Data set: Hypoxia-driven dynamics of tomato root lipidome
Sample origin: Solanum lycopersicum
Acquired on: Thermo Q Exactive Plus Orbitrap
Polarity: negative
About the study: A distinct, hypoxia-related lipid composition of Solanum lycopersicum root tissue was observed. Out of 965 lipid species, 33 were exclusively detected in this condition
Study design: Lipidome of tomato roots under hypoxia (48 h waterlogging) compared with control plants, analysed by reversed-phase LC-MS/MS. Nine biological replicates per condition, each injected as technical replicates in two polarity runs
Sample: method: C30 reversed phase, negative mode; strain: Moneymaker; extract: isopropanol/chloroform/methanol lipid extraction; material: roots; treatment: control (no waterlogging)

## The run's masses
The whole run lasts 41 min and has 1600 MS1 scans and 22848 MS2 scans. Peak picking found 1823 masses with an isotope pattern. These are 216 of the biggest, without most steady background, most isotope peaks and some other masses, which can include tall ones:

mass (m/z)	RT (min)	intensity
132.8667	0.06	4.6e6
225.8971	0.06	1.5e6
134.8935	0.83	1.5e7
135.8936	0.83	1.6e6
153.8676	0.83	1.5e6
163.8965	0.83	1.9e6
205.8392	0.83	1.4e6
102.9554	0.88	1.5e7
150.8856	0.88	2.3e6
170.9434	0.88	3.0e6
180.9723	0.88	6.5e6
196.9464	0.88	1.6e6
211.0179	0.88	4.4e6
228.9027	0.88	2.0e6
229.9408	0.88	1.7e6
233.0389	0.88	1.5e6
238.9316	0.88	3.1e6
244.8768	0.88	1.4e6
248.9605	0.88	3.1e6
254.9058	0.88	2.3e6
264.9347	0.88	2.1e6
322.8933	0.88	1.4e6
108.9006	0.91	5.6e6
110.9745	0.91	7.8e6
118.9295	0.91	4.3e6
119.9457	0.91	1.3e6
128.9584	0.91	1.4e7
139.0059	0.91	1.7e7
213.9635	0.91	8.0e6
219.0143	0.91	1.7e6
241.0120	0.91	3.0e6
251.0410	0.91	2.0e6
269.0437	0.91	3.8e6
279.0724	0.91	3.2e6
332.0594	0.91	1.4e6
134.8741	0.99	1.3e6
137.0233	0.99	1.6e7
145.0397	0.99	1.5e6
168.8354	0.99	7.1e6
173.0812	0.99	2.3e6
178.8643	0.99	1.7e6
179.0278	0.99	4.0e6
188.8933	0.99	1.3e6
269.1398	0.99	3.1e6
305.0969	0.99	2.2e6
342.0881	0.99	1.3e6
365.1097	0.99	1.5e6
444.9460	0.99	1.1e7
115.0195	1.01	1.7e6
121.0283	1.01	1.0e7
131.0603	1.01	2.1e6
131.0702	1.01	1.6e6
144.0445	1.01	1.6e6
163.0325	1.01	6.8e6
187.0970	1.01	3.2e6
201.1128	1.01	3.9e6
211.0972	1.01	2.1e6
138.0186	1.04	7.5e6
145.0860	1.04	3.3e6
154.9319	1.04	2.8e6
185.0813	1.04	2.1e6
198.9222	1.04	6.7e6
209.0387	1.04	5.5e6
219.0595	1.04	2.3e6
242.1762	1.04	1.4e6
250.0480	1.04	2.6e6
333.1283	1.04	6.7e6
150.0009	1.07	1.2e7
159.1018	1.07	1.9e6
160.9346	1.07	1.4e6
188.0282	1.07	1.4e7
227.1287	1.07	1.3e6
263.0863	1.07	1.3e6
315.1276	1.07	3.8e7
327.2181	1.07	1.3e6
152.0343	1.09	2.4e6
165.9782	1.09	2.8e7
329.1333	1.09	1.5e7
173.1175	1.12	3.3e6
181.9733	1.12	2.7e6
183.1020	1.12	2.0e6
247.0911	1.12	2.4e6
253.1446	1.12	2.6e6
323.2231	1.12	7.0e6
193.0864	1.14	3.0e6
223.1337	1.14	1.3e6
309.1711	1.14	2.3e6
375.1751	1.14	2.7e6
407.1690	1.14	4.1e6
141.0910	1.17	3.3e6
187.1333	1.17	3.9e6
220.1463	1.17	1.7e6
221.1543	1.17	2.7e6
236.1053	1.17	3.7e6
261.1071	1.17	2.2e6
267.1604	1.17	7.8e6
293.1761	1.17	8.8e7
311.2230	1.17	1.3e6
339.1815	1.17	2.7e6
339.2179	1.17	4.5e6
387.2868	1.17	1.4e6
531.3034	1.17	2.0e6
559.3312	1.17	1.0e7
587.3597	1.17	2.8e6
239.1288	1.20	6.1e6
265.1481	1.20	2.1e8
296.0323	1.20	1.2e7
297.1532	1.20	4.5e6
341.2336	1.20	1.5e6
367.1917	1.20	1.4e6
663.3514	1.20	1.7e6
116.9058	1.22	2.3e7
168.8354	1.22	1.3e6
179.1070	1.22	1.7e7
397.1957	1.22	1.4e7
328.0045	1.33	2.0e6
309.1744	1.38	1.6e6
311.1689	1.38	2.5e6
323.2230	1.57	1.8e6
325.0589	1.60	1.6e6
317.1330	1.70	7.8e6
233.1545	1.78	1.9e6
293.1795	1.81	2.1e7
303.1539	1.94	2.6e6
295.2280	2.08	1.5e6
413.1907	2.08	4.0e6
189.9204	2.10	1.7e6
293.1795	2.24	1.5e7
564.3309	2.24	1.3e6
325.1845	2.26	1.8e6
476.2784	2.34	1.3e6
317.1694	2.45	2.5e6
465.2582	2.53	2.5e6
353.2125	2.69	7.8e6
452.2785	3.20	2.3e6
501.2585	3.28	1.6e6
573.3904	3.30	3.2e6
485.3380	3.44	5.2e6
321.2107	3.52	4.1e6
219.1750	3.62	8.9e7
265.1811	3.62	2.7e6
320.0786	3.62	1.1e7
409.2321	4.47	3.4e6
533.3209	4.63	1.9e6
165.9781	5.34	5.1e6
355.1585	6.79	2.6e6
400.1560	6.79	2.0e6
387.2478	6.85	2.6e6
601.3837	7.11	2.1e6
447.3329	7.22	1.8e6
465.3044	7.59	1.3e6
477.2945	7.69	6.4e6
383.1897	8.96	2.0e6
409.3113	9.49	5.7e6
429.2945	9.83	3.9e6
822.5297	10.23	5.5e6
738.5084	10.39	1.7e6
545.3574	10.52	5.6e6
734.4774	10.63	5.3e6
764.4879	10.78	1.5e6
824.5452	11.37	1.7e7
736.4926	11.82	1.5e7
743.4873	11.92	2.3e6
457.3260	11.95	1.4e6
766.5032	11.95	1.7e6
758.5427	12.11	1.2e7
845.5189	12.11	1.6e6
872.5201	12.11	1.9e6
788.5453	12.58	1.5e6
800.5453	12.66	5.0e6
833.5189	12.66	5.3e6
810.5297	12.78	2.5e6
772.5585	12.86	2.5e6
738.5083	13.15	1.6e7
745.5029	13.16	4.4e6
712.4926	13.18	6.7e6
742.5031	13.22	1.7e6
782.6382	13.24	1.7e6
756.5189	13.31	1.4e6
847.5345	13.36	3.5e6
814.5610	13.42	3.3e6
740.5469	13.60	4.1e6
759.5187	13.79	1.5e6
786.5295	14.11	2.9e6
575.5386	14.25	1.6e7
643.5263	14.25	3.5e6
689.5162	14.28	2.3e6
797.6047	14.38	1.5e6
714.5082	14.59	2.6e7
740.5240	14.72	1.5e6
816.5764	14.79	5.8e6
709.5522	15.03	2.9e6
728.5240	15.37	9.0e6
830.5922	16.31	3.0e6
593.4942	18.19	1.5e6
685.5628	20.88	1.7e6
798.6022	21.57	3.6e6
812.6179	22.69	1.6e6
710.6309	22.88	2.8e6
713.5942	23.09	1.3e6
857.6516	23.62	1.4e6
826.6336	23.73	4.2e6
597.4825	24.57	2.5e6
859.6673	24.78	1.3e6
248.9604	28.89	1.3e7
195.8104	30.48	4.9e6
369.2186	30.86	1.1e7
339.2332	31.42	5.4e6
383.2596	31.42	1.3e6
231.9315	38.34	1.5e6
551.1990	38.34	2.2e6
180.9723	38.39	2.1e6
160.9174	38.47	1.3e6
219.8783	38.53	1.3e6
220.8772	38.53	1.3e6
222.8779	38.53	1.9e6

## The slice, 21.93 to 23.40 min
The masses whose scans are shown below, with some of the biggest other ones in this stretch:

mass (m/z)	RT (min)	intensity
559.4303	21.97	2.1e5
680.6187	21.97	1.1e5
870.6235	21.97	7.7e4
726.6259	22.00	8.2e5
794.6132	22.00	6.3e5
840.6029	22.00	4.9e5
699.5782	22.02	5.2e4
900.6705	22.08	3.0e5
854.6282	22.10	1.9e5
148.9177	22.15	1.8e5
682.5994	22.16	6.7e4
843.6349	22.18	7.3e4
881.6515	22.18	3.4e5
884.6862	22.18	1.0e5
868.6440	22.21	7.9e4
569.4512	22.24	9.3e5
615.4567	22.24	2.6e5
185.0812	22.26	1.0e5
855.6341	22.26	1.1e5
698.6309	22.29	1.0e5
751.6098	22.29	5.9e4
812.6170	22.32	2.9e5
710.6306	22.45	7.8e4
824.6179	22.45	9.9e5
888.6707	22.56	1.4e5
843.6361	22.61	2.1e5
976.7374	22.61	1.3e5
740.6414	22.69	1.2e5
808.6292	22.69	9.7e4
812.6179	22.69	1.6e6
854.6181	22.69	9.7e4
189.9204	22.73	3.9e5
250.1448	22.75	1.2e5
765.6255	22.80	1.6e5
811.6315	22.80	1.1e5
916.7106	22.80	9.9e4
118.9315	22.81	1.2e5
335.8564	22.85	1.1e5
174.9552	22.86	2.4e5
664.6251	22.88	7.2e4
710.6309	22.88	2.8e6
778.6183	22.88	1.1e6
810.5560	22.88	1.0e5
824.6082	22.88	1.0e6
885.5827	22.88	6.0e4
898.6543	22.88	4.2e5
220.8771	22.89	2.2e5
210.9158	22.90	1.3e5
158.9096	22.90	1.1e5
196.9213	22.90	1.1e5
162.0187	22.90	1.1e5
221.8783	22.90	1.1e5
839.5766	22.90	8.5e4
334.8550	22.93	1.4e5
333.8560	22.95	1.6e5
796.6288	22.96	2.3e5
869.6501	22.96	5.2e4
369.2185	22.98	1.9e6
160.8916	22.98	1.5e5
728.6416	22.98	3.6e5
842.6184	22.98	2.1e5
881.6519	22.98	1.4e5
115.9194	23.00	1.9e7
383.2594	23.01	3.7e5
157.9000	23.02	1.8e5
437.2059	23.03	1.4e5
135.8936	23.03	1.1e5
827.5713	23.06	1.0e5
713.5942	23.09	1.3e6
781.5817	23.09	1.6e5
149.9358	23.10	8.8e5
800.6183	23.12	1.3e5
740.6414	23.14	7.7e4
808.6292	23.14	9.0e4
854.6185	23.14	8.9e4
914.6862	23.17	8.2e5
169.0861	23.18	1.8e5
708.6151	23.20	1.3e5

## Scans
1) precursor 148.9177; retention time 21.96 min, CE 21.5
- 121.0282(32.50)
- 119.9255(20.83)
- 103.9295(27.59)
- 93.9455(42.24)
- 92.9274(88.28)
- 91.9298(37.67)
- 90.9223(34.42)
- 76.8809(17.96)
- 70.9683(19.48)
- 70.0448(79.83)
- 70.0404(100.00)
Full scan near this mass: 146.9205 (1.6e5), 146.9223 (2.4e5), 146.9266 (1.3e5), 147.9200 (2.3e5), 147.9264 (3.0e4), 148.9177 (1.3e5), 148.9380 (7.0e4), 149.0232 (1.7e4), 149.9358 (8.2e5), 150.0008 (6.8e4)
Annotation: Likely inorganic or metal-containing ion.

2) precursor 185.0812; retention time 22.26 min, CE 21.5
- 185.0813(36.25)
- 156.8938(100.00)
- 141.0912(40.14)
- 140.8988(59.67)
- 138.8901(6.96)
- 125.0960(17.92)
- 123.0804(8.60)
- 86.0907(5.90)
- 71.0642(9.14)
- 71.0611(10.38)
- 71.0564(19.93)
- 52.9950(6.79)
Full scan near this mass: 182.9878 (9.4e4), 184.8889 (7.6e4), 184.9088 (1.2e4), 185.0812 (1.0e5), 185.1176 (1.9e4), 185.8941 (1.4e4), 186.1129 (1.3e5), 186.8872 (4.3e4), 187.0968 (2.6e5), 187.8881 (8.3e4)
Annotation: Losses from the precursor: CO2 to 141.0912. The spectrum may be mixed.

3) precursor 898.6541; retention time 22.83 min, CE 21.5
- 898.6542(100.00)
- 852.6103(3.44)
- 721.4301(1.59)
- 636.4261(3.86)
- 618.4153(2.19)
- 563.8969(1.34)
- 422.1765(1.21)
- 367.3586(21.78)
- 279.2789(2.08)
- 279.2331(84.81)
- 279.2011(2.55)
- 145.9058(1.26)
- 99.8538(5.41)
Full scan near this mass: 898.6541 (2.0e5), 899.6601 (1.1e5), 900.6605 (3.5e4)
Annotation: Ion C50H93NO10P-, likely [M-H]- of C50H94NO10P; structure open.
Peak formulas, by exact mass: m/z 898.6542 C50H93NO10P- precursor | m/z 852.6103 C48H87NO9P- loss of C2H6O | m/z 636.4261 C32H63NO9P- | m/z 367.3586 C24H47O2- | m/z 279.2331 C18H31O2-

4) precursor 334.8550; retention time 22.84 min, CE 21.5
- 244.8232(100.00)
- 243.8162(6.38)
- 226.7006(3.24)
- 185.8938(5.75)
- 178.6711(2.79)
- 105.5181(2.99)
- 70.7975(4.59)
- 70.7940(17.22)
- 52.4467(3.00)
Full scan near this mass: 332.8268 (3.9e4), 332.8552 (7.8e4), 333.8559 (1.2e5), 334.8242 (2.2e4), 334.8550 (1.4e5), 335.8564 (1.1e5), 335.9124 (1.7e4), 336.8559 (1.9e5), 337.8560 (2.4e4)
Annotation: Likely inorganic or metal-containing ion.

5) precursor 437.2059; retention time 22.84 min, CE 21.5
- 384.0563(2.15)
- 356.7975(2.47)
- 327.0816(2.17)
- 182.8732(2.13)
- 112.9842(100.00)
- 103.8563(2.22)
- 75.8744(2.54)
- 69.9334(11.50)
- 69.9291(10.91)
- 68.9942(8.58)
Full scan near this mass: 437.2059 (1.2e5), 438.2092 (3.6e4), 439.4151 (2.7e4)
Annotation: Ion formula probably C23H30N2NaO5-. Another ion of the same compound would help confirm this.

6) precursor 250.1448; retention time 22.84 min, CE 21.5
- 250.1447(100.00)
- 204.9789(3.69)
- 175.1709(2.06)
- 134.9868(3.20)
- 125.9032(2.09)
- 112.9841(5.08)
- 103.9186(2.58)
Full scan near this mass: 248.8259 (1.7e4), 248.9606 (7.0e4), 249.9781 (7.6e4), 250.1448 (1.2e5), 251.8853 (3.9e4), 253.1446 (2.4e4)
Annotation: Likely inorganic or metal-containing ion.

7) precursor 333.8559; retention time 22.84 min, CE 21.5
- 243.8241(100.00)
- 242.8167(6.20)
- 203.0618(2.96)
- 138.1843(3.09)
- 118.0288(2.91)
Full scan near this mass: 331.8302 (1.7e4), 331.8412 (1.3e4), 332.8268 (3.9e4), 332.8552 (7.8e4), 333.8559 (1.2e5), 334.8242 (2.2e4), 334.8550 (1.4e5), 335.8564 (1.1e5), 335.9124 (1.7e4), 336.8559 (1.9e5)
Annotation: Likely inorganic or metal-containing ion.

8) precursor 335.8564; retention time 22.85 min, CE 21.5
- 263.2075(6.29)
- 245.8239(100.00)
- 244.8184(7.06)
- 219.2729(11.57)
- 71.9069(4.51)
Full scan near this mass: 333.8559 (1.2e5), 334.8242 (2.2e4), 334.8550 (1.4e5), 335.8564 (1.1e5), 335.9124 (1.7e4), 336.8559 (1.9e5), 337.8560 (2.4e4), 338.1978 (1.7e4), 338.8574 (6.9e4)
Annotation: Likely inorganic or metal-containing ion. A better scan would help confirm this.

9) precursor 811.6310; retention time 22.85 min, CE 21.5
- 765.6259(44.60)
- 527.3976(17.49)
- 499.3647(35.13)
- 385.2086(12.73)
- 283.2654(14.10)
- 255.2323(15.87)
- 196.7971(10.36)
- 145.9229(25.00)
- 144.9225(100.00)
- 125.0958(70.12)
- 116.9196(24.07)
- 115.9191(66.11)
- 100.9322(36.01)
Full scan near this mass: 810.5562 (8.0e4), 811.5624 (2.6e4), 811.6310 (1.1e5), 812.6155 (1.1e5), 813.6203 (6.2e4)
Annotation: Ion formula probably C47H87O10-. Another ion of the same compound would help confirm this. Much of the strong signal is not assigned to this ion.

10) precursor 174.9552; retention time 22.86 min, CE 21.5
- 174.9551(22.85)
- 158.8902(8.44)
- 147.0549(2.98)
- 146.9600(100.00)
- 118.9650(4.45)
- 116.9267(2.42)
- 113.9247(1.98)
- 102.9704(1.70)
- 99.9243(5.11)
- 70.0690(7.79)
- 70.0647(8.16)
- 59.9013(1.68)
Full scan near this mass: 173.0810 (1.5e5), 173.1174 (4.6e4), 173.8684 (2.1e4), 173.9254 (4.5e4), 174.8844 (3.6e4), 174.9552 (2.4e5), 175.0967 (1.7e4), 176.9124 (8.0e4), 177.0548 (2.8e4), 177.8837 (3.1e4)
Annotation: Likely inorganic or metal-containing ion. A better scan would help confirm this.

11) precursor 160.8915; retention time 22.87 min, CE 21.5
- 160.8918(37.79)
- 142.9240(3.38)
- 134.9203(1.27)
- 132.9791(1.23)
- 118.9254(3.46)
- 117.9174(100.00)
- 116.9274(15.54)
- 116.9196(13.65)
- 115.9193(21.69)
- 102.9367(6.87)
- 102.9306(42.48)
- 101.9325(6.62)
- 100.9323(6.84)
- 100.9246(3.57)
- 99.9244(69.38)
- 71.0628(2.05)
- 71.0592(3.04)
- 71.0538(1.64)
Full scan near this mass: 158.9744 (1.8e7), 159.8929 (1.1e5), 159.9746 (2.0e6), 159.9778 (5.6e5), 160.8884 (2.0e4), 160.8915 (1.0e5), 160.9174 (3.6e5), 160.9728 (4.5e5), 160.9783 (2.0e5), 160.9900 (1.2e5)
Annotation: Likely inorganic or metal-containing ion. The spectrum may be mixed.

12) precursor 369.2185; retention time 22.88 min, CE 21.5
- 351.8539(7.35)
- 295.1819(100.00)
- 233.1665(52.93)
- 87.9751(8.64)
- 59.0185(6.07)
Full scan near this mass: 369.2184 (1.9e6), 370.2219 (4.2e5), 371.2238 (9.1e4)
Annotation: Ion formula probably C22H29N2O3-. A better scan would help confirm this.
Peak formulas, by exact mass: m/z 295.1819 C19H23N2O- loss of C3H6O2 | m/z 233.1665 C14H21N2O-

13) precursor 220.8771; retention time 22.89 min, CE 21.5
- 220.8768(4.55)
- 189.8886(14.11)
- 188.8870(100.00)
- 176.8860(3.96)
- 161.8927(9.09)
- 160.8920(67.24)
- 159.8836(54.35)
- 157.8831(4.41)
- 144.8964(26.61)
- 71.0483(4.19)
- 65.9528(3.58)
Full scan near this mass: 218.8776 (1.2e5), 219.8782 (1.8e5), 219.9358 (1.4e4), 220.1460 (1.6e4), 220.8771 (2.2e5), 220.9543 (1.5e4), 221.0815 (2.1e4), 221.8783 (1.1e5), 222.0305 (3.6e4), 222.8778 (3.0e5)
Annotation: Likely inorganic or metal-containing ion.

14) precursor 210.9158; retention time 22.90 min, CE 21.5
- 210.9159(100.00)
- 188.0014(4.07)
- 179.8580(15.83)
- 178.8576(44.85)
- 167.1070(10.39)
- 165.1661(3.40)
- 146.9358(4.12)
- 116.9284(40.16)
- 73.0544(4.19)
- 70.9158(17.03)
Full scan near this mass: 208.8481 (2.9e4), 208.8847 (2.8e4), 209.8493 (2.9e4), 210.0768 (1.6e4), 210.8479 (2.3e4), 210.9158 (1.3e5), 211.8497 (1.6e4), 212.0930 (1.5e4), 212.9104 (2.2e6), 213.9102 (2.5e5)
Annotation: Likely inorganic or metal-containing ion.

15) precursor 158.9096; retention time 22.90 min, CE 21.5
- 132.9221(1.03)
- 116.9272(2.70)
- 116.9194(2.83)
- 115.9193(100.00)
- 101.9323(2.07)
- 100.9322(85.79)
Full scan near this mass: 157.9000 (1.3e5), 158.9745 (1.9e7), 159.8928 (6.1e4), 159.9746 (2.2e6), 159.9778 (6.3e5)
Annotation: Likely inorganic or metal-containing ion. The spectrum may be mixed.

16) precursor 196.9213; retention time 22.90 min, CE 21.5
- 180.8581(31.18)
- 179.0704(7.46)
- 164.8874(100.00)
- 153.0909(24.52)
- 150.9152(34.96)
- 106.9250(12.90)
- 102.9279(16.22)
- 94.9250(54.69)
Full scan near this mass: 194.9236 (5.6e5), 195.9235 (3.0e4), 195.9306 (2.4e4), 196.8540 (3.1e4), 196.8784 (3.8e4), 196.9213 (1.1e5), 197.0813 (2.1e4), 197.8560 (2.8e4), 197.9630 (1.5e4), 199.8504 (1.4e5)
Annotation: Likely inorganic or metal-containing ion.

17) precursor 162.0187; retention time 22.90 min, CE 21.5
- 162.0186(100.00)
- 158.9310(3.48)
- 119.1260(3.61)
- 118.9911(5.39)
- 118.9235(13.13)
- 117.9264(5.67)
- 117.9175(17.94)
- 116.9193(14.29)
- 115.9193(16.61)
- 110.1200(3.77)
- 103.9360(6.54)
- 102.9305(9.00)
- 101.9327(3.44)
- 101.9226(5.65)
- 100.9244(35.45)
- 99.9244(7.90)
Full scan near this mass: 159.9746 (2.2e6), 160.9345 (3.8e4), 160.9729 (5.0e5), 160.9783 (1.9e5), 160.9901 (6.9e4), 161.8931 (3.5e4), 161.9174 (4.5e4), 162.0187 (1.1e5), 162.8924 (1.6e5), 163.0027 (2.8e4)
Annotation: Likely inorganic or metal-containing ion. The spectrum may be mixed.

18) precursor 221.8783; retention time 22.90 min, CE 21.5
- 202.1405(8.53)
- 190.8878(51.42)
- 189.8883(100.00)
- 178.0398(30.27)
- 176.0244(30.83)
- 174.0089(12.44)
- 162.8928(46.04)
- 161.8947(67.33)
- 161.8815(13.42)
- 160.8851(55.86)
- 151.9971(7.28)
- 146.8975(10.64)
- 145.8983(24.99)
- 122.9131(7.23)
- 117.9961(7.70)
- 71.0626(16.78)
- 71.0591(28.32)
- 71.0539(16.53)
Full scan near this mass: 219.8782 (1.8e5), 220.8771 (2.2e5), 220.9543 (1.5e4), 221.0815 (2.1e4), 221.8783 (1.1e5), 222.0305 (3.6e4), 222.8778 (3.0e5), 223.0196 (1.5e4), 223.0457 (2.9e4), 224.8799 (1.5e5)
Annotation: Likely inorganic or metal-containing ion.

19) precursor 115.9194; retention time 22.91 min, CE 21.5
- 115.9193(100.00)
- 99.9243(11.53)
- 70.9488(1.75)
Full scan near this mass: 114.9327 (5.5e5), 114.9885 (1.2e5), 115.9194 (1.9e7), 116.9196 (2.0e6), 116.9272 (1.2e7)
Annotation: Likely inorganic or metal-containing ion. A better scan would help confirm this.

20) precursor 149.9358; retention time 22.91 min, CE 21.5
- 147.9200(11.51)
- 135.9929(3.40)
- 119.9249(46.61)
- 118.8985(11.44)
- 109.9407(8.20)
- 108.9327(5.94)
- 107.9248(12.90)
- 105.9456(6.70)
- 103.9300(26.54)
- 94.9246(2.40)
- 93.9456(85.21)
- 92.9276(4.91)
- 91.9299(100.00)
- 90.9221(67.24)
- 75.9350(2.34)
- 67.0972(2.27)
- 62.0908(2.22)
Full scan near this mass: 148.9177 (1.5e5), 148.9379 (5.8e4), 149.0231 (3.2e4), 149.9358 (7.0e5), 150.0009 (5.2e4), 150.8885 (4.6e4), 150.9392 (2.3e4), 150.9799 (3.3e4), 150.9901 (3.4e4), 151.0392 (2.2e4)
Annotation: Likely inorganic or metal-containing ion.

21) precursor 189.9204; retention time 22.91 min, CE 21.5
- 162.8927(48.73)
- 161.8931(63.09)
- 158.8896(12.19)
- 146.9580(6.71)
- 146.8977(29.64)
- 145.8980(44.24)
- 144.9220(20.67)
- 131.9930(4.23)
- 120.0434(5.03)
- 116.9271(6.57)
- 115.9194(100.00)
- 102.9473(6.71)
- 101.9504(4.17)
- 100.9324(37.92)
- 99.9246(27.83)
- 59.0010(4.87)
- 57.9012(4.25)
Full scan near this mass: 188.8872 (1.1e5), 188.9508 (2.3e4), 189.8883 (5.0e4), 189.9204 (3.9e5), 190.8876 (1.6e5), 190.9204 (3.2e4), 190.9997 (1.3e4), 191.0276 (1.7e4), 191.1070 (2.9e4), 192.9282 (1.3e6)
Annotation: Likely inorganic or metal-containing ion.

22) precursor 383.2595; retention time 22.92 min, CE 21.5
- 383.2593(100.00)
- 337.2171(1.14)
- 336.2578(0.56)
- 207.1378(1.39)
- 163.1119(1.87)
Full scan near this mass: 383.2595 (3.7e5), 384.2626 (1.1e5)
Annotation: The ion is C25H35O3-. A better scan would help confirm this.
Peak formulas, by exact mass: m/z 383.2593 C25H35O3- precursor | m/z 337.2171 C23H29O2- loss of C2H6O | m/z 163.1119 C11H15O-

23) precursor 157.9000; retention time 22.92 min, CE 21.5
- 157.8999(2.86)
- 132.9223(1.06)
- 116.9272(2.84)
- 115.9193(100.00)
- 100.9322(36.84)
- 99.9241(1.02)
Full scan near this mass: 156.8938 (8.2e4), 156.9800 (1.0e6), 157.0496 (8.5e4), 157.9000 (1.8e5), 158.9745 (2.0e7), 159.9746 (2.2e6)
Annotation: Likely inorganic or metal-containing ion.

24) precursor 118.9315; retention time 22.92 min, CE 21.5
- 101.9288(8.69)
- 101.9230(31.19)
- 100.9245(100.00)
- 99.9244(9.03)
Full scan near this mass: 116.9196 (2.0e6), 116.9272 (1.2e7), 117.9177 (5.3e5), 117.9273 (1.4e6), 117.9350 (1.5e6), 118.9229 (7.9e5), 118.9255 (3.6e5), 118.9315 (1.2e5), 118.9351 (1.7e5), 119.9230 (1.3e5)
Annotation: Likely inorganic or metal-containing ion. The spectrum may be mixed.

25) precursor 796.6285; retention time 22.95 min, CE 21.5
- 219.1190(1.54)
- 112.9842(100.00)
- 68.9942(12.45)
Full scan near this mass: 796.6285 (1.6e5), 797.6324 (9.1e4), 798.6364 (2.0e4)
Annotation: Ion formula probably C44H87NNaO9-. Another ion of the same compound would help confirm this.

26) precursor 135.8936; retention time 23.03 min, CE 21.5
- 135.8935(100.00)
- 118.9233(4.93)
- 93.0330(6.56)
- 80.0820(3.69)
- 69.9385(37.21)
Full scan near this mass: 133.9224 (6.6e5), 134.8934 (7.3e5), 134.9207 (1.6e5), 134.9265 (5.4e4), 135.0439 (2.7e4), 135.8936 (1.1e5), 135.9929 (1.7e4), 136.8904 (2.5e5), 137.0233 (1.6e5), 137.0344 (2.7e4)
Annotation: Likely inorganic or metal-containing ion.

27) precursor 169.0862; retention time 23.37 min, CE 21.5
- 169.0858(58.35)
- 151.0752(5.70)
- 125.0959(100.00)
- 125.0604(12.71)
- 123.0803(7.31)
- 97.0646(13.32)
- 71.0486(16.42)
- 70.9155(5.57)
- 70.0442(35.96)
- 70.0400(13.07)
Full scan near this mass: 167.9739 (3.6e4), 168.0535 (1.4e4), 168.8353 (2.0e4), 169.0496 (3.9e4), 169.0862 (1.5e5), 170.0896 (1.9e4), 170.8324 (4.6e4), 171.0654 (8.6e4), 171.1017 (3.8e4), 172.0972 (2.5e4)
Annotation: Losses from the precursor: CO2 to 125.0959.

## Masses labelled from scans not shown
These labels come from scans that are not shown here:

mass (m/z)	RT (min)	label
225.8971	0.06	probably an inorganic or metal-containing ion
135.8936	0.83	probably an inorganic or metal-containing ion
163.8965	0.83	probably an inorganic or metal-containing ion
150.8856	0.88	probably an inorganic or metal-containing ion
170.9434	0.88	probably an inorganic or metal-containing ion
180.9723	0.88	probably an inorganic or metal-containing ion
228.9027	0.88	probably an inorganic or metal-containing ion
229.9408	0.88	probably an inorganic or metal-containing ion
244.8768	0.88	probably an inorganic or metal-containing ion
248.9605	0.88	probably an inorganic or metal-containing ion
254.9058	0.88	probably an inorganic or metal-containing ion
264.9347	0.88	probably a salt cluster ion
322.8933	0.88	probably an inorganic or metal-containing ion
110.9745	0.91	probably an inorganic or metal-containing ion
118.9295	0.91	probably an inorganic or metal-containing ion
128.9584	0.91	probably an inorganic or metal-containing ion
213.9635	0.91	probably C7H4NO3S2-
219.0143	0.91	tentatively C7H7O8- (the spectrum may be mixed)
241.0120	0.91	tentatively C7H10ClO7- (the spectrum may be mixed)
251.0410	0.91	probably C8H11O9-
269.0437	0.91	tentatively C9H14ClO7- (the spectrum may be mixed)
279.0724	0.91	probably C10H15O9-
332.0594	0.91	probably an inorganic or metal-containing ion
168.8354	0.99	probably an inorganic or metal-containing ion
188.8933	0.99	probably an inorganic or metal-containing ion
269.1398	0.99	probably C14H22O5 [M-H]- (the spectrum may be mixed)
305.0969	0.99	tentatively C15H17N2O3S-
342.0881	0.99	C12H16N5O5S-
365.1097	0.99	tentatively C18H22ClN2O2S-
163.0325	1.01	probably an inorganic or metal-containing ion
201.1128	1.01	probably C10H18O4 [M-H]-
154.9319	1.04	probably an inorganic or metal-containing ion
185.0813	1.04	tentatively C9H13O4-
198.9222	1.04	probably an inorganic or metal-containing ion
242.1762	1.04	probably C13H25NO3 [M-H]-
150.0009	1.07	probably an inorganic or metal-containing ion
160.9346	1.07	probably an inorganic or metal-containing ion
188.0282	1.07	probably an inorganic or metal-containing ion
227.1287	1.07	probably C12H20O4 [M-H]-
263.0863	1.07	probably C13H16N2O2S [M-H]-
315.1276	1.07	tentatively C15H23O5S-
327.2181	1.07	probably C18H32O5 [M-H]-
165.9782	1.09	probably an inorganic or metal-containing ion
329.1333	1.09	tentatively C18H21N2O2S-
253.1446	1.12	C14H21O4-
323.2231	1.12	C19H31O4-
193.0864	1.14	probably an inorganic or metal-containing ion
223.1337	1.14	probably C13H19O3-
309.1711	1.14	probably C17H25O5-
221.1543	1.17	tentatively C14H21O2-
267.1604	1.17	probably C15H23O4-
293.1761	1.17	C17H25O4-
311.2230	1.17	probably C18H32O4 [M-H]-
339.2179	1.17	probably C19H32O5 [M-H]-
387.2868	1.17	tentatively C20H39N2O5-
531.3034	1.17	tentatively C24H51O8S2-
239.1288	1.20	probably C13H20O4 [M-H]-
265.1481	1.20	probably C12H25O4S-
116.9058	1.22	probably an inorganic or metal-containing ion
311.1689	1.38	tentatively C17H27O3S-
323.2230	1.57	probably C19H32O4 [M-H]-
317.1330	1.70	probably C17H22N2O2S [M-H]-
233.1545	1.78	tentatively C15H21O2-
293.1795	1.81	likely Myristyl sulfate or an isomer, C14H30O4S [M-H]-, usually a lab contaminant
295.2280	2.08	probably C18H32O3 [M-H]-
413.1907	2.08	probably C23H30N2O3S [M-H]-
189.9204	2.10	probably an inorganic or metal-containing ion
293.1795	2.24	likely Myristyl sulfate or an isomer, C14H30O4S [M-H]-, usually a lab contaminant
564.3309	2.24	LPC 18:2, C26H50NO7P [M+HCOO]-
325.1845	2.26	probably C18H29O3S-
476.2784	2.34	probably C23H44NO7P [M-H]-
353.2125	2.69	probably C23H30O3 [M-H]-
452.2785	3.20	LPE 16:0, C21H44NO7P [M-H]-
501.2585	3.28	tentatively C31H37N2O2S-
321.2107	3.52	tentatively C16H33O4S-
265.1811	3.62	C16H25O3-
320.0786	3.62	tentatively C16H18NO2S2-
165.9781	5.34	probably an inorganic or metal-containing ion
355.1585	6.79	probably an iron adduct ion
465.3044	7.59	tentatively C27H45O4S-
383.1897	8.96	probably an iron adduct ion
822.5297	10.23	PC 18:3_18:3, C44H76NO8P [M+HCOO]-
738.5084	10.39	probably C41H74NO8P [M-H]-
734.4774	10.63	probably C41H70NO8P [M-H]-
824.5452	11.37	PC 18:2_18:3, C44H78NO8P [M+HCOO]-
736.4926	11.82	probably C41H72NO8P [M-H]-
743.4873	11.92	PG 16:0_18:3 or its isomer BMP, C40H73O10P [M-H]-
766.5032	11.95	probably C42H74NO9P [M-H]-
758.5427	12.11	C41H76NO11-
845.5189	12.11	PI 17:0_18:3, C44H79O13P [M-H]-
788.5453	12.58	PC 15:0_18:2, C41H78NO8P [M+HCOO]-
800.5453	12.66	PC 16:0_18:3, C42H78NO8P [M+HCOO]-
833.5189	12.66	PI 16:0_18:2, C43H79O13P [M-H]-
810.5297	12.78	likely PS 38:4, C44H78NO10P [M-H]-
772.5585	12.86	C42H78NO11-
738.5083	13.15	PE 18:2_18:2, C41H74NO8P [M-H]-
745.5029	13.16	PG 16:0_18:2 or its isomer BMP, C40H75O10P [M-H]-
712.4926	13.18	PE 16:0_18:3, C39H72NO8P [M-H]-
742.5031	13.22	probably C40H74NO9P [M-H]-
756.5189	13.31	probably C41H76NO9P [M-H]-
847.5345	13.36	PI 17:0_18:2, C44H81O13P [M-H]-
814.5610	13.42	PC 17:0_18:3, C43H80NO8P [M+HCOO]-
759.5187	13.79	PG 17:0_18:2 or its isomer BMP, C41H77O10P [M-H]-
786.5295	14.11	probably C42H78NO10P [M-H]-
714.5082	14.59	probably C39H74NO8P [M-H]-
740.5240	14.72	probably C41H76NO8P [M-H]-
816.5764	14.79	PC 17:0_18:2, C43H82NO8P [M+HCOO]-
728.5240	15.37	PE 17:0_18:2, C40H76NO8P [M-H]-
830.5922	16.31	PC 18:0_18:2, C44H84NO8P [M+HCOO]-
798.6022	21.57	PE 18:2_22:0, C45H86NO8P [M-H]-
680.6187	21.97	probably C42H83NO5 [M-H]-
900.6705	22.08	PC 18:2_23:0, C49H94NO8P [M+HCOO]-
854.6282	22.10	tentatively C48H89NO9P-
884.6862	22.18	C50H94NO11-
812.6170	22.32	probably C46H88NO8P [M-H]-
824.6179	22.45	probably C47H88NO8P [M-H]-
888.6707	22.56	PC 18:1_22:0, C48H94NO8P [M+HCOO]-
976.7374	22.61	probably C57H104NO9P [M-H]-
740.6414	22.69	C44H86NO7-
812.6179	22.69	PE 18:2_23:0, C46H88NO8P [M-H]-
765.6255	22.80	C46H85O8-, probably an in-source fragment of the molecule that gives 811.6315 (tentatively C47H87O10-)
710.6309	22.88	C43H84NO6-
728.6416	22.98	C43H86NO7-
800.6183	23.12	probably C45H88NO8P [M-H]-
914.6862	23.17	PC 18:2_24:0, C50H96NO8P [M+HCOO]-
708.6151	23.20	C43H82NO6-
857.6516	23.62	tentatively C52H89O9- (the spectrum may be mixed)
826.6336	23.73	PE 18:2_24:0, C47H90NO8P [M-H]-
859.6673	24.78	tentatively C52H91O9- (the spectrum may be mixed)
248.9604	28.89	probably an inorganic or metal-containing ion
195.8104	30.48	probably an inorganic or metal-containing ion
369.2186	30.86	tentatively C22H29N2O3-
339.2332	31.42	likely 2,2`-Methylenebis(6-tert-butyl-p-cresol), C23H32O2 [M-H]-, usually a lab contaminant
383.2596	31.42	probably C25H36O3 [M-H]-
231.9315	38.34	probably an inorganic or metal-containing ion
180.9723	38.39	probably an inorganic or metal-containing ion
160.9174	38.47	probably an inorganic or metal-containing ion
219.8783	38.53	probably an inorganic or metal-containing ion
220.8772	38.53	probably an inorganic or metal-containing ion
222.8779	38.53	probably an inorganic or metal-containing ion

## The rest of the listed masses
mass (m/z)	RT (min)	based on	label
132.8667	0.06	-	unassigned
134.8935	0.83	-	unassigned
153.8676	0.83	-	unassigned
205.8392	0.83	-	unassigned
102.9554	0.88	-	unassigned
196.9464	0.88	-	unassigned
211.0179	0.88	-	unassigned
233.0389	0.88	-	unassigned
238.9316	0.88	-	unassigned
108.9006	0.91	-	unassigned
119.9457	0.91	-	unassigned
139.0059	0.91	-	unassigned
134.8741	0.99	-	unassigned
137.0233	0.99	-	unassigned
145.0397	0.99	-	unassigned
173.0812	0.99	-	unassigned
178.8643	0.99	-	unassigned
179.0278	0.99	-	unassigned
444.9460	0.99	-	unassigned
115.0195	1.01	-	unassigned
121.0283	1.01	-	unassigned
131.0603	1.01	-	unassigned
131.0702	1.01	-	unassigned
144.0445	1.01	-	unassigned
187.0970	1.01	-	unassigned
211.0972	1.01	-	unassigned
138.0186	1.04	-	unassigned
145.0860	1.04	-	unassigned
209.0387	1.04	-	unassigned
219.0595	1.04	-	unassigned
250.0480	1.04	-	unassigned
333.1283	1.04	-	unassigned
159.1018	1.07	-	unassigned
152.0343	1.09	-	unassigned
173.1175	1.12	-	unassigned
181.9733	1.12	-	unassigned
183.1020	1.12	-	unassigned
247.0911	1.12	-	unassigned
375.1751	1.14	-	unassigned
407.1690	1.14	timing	probably [M+CF3COO]- of the molecule that gives 293.1761 (C17H26O4)
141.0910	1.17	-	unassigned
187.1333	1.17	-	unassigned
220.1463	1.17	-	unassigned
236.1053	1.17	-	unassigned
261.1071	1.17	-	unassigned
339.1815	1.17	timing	probably [M+HCOO]- of the molecule that gives 293.1761 (C17H26O4)
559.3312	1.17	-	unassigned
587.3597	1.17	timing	probably [2M-H]- of the molecule that gives 293.1761 (C17H26O4)
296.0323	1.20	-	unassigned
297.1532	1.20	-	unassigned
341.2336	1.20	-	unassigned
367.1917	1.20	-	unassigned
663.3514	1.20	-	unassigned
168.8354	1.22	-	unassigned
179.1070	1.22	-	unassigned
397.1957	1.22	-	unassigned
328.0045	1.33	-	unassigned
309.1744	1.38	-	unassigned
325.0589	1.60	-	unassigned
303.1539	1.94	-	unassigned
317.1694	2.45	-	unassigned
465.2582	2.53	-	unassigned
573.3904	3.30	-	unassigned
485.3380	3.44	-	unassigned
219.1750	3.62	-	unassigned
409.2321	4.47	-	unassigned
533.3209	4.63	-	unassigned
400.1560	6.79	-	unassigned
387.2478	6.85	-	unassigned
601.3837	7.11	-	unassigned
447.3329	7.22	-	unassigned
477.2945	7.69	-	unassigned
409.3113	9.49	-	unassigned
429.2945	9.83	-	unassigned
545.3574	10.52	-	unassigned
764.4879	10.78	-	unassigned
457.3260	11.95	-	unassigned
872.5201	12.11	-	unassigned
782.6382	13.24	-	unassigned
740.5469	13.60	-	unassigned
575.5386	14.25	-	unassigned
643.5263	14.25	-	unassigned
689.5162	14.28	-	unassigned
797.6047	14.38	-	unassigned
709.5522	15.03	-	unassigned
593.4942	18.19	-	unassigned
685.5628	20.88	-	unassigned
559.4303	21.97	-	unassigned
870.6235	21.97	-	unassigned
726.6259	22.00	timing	probably [M+HCOO]- of the molecule that gives 680.6187 (C42H83NO5)
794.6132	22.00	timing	probably [M+CF3COO]- of the molecule that gives 680.6187 (C42H83NO5)
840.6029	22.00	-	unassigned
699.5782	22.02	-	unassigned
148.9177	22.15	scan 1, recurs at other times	probably an inorganic or metal-containing ion (perhaps background, or a peak's tail)
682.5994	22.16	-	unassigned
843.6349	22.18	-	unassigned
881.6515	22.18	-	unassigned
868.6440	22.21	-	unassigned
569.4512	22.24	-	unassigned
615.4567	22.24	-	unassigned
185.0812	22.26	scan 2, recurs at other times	unassigned (perhaps background, or a peak's tail)
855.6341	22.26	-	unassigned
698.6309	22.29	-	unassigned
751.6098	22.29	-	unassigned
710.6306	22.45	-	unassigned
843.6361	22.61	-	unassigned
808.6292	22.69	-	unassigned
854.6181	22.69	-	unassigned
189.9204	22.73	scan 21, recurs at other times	probably an inorganic or metal-containing ion (perhaps background, or a peak's tail)
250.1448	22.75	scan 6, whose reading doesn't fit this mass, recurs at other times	unassigned (perhaps background, or a peak's tail)
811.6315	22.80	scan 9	tentatively C47H87O10- (the spectrum may be mixed)
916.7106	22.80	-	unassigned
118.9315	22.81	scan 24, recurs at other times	probably an inorganic or metal-containing ion (perhaps background, or a peak's tail)
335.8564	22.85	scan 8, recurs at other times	probably an inorganic or metal-containing ion (perhaps background, or a peak's tail)
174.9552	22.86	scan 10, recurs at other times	probably an inorganic or metal-containing ion (perhaps background, or a peak's tail)
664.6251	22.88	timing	probably [M-H]- of the molecule that gives 710.6309 (C42H83NO4)
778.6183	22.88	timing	probably [M+HCOO+HCOONa]- of the molecule that gives 710.6309 (C42H83NO4)
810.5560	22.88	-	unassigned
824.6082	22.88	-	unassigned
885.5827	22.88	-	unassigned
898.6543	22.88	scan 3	probably C50H94NO10P [M-H]-
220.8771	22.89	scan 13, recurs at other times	probably an inorganic or metal-containing ion (perhaps background, or a peak's tail)
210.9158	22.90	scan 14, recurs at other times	probably an inorganic or metal-containing ion (perhaps background, or a peak's tail)
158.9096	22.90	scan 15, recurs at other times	probably an inorganic or metal-containing ion (perhaps background, or a peak's tail)
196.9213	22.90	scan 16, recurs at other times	probably an inorganic or metal-containing ion (perhaps background, or a peak's tail)
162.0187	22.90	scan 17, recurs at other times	probably an inorganic or metal-containing ion (perhaps background, or a peak's tail)
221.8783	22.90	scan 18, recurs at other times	probably an inorganic or metal-containing ion (perhaps background, or a peak's tail)
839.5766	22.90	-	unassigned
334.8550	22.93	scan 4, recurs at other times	probably an inorganic or metal-containing ion (perhaps background, or a peak's tail)
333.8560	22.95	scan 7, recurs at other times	probably an inorganic or metal-containing ion (perhaps background, or a peak's tail)
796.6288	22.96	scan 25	tentatively C44H87NNaO9-
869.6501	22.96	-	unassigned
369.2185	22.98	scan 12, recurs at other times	tentatively C22H29N2O3- (perhaps background, or a peak's tail)
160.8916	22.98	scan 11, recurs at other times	probably an inorganic or metal-containing ion (perhaps background, or a peak's tail)
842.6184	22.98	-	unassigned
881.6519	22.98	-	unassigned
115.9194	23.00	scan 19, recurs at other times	probably an inorganic or metal-containing ion (perhaps background, or a peak's tail)
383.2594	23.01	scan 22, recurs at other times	probably C25H35O3- (perhaps background, or a peak's tail)
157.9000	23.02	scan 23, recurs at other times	probably an inorganic or metal-containing ion (perhaps background, or a peak's tail)
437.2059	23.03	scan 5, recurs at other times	tentatively C23H30N2NaO5- (perhaps background, or a peak's tail)
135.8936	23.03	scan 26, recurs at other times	probably an inorganic or metal-containing ion (perhaps background, or a peak's tail)
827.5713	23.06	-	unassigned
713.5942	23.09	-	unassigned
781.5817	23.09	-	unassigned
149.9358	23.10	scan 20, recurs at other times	probably an inorganic or metal-containing ion (perhaps background, or a peak's tail)
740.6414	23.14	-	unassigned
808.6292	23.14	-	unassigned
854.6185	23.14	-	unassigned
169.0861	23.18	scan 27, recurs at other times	unassigned (perhaps background, or a peak's tail)
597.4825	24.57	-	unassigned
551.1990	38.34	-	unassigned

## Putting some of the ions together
- At 1.17 min, 4 masses probably come from one molecule, C17H26O4: 293.1761 [M-H]-, 339.1815 [M+HCOO]-, 407.1690 [M+CF3COO]- and 587.3597 [2M-H]-.
- At 21.97 min, 3 masses probably come from one molecule, C42H83NO5: 680.6187 [M-H]-, 726.6259 [M+HCOO]- and 794.6132 [M+CF3COO]-.
- At 22.88 min, 3 masses probably come from one molecule, C42H83NO4: 710.6309 [M+HCOO]-, 664.6251 [M-H]- and 778.6183 [M+HCOO+HCOONa]-.